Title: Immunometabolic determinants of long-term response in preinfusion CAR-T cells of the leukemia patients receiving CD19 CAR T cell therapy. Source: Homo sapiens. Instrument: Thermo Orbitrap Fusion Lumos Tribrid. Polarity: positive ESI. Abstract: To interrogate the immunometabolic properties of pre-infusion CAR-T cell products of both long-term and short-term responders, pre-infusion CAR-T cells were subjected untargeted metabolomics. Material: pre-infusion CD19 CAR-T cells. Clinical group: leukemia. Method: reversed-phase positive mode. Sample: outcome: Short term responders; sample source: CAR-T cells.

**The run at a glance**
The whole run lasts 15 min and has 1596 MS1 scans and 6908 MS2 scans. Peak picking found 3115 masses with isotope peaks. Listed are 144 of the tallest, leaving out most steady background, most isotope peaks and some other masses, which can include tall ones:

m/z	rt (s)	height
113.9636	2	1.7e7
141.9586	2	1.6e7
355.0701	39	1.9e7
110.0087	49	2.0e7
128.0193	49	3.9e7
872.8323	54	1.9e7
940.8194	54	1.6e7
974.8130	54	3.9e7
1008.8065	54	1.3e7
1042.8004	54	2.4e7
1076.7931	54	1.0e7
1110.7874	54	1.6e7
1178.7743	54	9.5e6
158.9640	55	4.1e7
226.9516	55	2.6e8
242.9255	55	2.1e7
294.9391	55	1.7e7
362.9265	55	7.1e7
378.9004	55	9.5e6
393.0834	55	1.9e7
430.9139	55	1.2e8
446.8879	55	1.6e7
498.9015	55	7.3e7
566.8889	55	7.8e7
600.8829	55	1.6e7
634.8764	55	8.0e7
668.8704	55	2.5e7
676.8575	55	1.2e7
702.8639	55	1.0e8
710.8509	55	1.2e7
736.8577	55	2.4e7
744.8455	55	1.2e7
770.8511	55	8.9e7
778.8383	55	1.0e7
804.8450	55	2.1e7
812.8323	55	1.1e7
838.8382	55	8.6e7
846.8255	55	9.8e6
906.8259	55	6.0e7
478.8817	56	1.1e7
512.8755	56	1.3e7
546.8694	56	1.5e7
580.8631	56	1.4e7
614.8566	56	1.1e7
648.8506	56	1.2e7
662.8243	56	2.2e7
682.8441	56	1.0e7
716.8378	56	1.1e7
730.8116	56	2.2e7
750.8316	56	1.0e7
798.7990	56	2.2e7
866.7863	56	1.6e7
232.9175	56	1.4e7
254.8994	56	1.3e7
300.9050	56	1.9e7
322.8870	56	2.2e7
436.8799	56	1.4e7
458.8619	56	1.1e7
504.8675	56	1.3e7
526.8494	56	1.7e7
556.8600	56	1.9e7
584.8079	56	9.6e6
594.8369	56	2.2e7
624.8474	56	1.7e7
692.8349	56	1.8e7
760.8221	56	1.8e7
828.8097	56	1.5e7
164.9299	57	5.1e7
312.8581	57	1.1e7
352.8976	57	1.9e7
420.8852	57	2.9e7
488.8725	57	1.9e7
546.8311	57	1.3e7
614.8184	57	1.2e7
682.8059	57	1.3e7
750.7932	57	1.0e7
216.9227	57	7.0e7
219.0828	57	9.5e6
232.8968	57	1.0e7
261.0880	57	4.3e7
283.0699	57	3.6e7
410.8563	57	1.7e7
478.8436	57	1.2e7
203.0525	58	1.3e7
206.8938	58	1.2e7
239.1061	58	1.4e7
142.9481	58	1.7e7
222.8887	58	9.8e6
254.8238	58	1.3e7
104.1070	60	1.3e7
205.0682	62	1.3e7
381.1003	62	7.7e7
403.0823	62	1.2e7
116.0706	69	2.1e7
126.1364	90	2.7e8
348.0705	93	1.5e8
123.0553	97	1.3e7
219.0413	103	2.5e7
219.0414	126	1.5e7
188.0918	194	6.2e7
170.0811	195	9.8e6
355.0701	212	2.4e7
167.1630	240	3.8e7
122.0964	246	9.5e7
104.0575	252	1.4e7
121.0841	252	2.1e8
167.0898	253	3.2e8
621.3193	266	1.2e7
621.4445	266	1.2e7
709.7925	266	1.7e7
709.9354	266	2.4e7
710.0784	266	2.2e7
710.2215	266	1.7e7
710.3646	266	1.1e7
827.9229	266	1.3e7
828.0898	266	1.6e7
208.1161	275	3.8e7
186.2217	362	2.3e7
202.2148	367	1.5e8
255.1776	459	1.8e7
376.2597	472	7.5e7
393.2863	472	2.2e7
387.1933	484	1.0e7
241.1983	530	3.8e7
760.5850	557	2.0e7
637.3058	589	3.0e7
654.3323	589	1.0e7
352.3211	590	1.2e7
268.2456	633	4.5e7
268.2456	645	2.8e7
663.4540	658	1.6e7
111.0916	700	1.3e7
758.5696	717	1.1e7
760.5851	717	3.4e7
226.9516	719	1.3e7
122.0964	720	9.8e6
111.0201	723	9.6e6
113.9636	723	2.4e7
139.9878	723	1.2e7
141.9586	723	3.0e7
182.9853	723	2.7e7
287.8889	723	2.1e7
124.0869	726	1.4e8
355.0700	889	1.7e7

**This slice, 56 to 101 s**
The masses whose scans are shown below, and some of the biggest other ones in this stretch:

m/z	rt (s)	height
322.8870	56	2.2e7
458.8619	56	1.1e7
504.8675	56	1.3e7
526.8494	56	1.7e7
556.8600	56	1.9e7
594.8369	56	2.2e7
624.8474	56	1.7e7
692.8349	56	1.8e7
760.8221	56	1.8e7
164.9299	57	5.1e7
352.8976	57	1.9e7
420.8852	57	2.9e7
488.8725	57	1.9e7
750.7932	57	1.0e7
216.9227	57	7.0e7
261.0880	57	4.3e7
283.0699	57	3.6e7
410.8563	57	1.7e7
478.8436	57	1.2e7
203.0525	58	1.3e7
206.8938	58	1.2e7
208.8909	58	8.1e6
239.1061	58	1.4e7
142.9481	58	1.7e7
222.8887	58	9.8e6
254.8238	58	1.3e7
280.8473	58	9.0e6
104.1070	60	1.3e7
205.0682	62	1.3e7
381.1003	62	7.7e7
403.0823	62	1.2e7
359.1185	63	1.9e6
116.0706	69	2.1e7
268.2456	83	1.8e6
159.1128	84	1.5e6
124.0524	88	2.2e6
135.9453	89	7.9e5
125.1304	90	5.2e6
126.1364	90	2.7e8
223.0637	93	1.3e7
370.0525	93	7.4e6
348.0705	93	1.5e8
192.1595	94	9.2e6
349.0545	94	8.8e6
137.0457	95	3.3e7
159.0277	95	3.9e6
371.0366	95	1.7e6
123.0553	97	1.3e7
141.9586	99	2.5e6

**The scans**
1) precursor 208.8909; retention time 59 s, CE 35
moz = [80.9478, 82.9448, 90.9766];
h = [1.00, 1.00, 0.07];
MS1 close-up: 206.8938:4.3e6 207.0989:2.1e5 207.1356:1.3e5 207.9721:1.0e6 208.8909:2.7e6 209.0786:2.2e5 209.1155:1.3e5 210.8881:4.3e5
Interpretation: Reads as inorganic or metal-containing ion.

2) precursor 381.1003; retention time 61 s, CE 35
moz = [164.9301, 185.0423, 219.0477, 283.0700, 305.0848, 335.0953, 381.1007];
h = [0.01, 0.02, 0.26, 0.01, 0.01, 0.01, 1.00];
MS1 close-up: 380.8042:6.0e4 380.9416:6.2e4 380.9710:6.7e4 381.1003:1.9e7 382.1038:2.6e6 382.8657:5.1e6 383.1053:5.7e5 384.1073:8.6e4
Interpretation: Lactobionic acid, C12H22O12, [M+Na]+, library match (level 2). SMILES O=C(O)C(O)C(O)C(OC1OC(CO)C(O)C(O)C1O)C(O)CO Stereochemistry is not determined. Belongs to Lipids and lipid-like molecules > Fatty Acyls.
Annotated peaks: 185.0423 C6H10NaO5+ | 219.0477 C6H12NaO7+ | 305.0848 C10H18NaO9+ | 335.0953 C11H20NaO10+ | 381.1007 precursor

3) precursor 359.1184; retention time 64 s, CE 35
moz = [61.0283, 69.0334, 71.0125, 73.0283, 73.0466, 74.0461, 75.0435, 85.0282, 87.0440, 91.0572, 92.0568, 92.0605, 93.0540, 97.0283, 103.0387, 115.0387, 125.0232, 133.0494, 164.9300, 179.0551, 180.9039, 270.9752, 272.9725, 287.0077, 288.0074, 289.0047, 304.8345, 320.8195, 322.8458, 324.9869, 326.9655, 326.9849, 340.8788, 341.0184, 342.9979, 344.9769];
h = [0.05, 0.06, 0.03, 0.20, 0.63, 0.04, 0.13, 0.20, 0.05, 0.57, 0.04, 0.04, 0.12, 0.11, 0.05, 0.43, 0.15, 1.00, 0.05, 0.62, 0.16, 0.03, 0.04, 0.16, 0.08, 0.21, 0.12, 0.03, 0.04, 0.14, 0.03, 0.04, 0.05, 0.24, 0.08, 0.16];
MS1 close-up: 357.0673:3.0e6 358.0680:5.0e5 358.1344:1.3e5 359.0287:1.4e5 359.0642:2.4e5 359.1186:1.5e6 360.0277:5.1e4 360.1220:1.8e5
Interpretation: Appears at about the same time as scan 2, and the two masses fit one molecule, C12H22O12, as [M+Na]+ there and [M+H]+ here. Tentatively Lactobionic acid, O=C(O)C(O)C(O)C(OC1OC(CO)C(O)C(O)C1O)C(O)CO or a related isomer (C12H22O12, [M+H]+). This ion alone may not settle the call.
Annotated peaks: 61.0283 C2H5O2+ | 69.0334 C4H5O+ | 73.0283 C3H5O2+ | 75.0435 C3H7O2+ | 85.0282 C4H5O2+ | 87.0440 C4H7O2+ | 93.0540 C3H9O3+ | 97.0283 C5H5O2+ | 103.0387 C4H7O3+ | 115.0387 C5H7O3+ | 125.0232 C6H5O3+ | 133.0494 C5H9O4+ | 179.0551 C6H11O6+

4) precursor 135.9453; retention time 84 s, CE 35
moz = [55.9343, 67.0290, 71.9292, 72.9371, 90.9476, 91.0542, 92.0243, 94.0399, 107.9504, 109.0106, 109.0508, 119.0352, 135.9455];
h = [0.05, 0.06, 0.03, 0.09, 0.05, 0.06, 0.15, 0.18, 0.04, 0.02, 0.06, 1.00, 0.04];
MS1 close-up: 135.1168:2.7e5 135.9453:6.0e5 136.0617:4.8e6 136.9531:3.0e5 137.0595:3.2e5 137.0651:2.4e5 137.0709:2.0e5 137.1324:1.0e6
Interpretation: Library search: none. Formula: undetermined. The spectrum may be mixed.

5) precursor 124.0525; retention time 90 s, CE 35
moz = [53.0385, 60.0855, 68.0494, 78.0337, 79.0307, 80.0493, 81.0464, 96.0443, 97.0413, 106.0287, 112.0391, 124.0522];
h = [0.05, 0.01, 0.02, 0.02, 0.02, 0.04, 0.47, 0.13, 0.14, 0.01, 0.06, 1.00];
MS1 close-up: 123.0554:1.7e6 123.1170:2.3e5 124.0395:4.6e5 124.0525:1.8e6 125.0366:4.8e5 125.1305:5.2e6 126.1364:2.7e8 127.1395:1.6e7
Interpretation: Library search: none. Formula: undetermined. Losses from the precursor: HCN to 97.0413, HNCO to 81.0464. By mass alone: 53.0385 C4H5+.

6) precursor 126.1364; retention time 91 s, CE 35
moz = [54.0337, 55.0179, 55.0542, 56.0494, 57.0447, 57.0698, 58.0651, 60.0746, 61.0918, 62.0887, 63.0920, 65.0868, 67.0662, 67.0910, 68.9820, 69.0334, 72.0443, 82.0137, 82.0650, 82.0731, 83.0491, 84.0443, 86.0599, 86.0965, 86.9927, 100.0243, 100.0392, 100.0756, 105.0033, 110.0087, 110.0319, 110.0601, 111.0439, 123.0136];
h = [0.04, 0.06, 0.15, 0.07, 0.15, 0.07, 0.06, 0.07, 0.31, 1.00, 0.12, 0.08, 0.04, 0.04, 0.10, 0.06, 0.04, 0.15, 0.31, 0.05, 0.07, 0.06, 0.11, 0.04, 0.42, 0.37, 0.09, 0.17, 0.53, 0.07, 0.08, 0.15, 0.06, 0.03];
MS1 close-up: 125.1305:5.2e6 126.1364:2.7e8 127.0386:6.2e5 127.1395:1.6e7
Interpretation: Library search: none. Formula: undetermined.

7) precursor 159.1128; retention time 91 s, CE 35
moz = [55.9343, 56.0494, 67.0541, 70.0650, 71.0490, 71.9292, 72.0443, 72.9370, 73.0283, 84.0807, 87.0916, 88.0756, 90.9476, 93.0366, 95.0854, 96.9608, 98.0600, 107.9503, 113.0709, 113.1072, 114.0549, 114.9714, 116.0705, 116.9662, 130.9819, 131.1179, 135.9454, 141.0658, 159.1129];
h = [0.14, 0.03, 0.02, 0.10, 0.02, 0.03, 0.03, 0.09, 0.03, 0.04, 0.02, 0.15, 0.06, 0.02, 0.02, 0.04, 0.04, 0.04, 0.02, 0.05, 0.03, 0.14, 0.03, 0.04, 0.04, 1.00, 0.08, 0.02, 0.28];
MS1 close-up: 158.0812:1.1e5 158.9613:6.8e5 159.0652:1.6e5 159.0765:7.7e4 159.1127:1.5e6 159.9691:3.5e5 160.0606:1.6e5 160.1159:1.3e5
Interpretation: Tentatively 4-(2-hydroxyethyl)piperazine-1-carbaldehyde, O=CN1CCN(CCO)CC1 or a related isomer (C7H14N2O2, [M+H]+).
Annotated peaks: 70.0650 C4H8N+ | 88.0756 C4H10NO+ | 98.0600 C5H8NO+ | 113.1072 C6H13N2+ | 131.1179 C6H15N2O+ | 159.1129 precursor
Ranked candidates for C7H14N2O2 [M+H]+: 4-(2-hydroxyethyl)piperazine-1-carbaldehyde, O=CN1CCN(CCO)CC1 42% | 2-(2-hydroxyethyl)piperazine-1-carbaldehyde, O=CN1CCNCC1CCO 3% | not listed 55%

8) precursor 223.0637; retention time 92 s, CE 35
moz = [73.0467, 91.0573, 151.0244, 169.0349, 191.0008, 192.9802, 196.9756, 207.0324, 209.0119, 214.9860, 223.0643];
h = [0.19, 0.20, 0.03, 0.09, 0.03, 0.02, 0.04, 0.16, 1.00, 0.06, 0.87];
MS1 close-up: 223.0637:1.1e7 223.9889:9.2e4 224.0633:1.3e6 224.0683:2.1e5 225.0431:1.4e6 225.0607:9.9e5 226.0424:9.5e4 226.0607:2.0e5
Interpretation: Reads as metal adduct ion.

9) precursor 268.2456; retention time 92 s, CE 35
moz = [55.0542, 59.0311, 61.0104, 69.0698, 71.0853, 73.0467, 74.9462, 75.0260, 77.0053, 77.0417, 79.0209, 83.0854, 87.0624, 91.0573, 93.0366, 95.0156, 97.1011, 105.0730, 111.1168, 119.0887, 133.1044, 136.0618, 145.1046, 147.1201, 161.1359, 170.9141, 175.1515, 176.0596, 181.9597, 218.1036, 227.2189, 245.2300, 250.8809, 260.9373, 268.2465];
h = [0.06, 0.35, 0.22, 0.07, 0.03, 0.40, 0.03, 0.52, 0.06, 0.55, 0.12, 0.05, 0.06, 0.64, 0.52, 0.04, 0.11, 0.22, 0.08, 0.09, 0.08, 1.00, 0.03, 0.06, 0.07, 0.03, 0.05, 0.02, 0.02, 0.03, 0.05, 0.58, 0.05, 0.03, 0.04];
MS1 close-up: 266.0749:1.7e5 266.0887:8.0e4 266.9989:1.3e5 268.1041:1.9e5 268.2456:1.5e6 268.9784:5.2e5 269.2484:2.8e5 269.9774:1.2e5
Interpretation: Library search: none. Formula: undetermined. By mass alone: 55.0542 C4H7+.

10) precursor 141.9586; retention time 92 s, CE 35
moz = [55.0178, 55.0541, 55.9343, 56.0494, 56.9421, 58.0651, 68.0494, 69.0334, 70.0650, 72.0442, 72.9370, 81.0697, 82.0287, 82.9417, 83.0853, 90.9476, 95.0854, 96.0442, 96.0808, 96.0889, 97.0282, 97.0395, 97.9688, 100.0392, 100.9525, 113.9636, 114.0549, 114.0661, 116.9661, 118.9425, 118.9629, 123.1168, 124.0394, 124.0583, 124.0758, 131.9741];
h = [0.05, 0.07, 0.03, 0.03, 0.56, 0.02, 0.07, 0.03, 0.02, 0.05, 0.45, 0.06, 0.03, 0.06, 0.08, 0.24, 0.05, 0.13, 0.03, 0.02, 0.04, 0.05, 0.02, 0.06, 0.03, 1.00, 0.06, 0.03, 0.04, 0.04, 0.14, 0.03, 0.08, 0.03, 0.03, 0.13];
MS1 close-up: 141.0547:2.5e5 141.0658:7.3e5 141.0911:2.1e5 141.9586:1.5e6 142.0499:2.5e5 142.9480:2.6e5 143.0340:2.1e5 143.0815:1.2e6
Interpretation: Reads as iron adduct ion (FeC3H4NO2+).

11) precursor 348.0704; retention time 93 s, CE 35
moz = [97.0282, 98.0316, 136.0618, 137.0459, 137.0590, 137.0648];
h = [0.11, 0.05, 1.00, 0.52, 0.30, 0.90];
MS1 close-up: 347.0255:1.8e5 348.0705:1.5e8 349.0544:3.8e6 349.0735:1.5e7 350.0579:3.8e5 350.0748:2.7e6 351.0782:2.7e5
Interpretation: Tentatively adenosine 5'-monophosphate, Nc1ncnc2c1ncn2C1OC(COP(=O)(O)O)C(O)C1O (C10H14N5O7P, [M+H]+). Class: Purine nucleotides.
Annotated peaks: 97.0282 C5H5O2+ | 136.0618 C5H6N5+ | 137.0459 C5H5N4O+
Ranked candidates for C10H14N5O7P [M+H]+: adenosine 5'-monophosphate, Nc1ncnc2c1ncn2C1OC(COP(=O)(O)O)C(O)C1O 58% | 2'-Adenylic acid, Nc1ncnc2c1ncn2C1OC(CO)C(O)C1OP(=O)(O)O 7% | N=c1c2ncn(C3OC(CO)C(O)C3O)c2ncn1P(=O)(O)O 4% | 3'-AMP, Nc1ncnc2c1ncn2C1OC(CO)C(OP(=O)(O)O)C1O 3% | 7-(5-O-phosphono-ribofuranosyl)-7H-purin-2-amine, N=c1nc2ncn(C3OC(COP(=O)(O)O)C(O)C3O)c2c[nH]1 3% | not listed 25%

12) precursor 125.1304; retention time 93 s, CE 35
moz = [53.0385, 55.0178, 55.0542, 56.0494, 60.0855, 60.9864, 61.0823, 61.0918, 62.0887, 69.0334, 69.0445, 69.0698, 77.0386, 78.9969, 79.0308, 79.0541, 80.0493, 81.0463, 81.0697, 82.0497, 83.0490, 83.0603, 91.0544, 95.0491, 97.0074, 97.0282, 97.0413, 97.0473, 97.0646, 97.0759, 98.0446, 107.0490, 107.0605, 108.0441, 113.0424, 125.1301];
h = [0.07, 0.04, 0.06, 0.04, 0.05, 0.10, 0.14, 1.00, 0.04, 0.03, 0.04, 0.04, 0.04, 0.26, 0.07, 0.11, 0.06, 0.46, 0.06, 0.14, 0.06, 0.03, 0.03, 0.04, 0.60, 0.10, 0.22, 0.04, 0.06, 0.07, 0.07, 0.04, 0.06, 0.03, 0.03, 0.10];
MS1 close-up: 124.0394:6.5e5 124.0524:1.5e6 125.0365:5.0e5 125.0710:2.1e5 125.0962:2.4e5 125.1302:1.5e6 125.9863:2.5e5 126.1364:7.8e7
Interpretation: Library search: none. Formula: undetermined. By mass alone: 81.0697 C6H9+.

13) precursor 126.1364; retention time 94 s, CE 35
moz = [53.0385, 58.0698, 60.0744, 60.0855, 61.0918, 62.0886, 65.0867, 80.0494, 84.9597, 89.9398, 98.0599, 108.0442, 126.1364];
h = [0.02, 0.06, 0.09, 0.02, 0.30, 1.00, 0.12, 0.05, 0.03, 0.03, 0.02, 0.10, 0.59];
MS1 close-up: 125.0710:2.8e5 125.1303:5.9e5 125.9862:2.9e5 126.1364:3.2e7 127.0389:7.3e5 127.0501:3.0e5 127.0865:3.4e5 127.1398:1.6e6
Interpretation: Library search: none. Formula: undetermined.

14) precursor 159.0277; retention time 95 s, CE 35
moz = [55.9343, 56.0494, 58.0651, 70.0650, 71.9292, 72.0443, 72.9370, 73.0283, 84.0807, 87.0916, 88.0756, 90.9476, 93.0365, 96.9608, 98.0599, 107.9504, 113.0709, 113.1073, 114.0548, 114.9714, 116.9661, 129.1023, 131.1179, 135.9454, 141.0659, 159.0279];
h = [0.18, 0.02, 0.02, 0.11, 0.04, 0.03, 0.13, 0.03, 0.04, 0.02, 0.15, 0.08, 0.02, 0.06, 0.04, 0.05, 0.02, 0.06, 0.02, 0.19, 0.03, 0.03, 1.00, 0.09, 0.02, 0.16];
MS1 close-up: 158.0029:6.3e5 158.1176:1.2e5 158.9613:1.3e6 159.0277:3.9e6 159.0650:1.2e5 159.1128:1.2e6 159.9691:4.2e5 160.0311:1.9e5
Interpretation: Ion formula C5H4N4NaO+; adduct and structure open. This ion alone may not settle the call. Much of the strong signal is not assigned to this ion.

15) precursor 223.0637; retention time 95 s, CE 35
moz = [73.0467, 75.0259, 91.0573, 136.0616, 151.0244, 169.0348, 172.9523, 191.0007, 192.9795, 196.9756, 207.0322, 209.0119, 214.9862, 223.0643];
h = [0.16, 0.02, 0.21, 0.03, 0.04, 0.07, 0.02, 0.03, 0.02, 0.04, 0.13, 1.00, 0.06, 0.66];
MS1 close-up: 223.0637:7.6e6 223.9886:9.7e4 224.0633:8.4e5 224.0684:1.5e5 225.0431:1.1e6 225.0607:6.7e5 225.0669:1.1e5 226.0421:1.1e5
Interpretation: Reads as metal adduct ion.

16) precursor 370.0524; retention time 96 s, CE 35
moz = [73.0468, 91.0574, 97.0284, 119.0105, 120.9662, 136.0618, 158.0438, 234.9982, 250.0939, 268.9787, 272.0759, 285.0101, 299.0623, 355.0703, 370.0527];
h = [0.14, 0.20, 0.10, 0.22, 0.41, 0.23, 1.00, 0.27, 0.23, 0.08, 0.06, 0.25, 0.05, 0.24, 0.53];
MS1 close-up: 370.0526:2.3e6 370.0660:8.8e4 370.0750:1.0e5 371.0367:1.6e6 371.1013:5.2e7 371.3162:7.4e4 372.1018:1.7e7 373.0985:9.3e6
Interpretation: Appears at about the same time as scan 11, and the two masses fit one molecule, C10H14N5O7P, as [M+H]+ there and [M+Na]+ here. Tentatively adenosine 5'-monophosphate, Nc1ncnc2c1ncn2C1OC(COP(=O)(O)O)C(O)C1O (C10H14N5O7P, [M+Na]+).

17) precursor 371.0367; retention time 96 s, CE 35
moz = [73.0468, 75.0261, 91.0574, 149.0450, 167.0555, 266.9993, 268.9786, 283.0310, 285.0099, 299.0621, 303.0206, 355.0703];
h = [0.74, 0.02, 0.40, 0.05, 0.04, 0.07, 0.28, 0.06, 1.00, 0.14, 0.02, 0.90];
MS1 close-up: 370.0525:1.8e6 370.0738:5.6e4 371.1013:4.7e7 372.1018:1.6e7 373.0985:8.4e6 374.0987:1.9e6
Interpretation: Reads as siloxane background ion. The spectrum may be mixed.

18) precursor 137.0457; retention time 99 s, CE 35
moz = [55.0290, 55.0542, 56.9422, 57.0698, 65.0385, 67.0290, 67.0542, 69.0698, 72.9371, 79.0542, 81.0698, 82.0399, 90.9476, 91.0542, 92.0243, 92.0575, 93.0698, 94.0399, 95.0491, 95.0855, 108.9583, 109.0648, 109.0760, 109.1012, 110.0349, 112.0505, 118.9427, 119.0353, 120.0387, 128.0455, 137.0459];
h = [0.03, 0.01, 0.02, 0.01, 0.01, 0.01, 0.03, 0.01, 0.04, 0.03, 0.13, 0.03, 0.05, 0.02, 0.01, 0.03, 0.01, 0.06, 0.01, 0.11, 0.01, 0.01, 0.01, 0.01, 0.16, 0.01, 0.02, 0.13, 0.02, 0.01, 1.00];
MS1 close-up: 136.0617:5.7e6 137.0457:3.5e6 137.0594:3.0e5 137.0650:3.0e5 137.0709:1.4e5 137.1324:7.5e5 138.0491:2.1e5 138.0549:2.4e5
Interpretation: [M+H]+ of C5H4N4O, probably Hypoxanthine, Oc1ncnc2nc[nH]c12.

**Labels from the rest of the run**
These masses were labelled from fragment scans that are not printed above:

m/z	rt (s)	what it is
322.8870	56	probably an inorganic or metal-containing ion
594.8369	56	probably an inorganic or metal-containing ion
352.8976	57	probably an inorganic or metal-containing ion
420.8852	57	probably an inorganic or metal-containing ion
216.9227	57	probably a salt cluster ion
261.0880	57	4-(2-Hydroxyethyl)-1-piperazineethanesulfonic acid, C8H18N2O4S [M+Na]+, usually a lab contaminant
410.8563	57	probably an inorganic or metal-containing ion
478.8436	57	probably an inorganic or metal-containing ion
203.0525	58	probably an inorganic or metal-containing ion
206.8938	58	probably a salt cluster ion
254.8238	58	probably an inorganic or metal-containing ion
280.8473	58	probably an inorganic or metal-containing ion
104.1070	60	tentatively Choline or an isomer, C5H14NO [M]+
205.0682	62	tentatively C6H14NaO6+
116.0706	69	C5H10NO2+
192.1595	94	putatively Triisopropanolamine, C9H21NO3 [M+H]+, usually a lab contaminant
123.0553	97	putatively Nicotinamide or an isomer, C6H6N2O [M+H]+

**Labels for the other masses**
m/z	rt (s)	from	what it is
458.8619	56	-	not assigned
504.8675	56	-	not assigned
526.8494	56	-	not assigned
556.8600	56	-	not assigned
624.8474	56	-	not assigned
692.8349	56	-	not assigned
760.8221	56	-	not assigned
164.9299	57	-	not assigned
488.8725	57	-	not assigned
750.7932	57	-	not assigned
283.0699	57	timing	probably [M+2Na-H]+ of the molecule that gives 261.0880 (C8H18N2O4S), usually a lab contaminant
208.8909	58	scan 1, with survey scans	probably an isotope peak of 206.8938
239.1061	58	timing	probably [M+H]+ of the molecule that gives 261.0880 (C8H18N2O4S), usually a lab contaminant
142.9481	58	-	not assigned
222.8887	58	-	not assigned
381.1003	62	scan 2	putatively Lactobionic acid or an isomer, C12H22O12 [M+Na]+
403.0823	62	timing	probably [M+2Na-H]+ of the molecule that gives 381.1003 (putatively Lactobionic acid or an isomer)
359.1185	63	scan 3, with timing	probably [M+H]+ of the molecule that gives 381.1003 (putatively Lactobionic acid or an isomer)
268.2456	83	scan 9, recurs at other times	not assigned (perhaps background, or a peak's tail)
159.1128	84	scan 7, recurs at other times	tentatively 4-(2-hydroxyethyl)piperazine-1-carbaldehyde or an isomer, C7H14N2O2 [M+H]+, usually a lab contaminant (perhaps background, or a peak's tail)
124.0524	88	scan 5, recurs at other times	not assigned (perhaps background, or a peak's tail)
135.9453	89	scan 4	not assigned
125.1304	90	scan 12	not assigned
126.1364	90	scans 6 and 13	not assigned
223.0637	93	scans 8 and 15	probably a metal adduct ion
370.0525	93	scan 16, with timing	probably [M+Na]+ of the molecule that gives 348.0705 (tentatively adenosine 5'-monophosphate)
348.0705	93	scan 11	tentatively adenosine 5'-monophosphate, C10H14N5O7P [M+H]+
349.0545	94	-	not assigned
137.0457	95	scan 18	likely Hypoxanthine, C5H4N4O [M+H]+
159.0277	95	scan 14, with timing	probably [M+Na]+ of the molecule that gives 137.0457 (likely Hypoxanthine)
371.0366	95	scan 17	probably a siloxane background ion
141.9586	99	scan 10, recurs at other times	probably an iron adduct ion (perhaps background, or a peak's tail)

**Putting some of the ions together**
- At 57 s, 3 masses probably come from one molecule, 4-(2-Hydroxyethyl)-1-piperazineethanesulfonic acid (C8H18N2O4S), usually a lab contaminant: 261.0880 [M+Na]+, 239.1061 [M+H]+ and 283.0699 [M+2Na-H]+.
- At 62 s, 3 masses probably come from one molecule, putatively Lactobionic acid or an isomer (C12H22O12): 381.1003 [M+Na]+, 359.1185 [M+H]+ and 403.0823 [M+2Na-H]+.
- At 93 s, 2 masses probably come from one molecule, tentatively adenosine 5'-monophosphate (C10H14N5O7P): 348.0705 [M+H]+ and 370.0525 [M+Na]+.
- At 95 s, 2 masses probably come from one molecule, likely Hypoxanthine (C5H4N4O): 137.0457 [M+H]+ and 159.0277 [M+Na]+.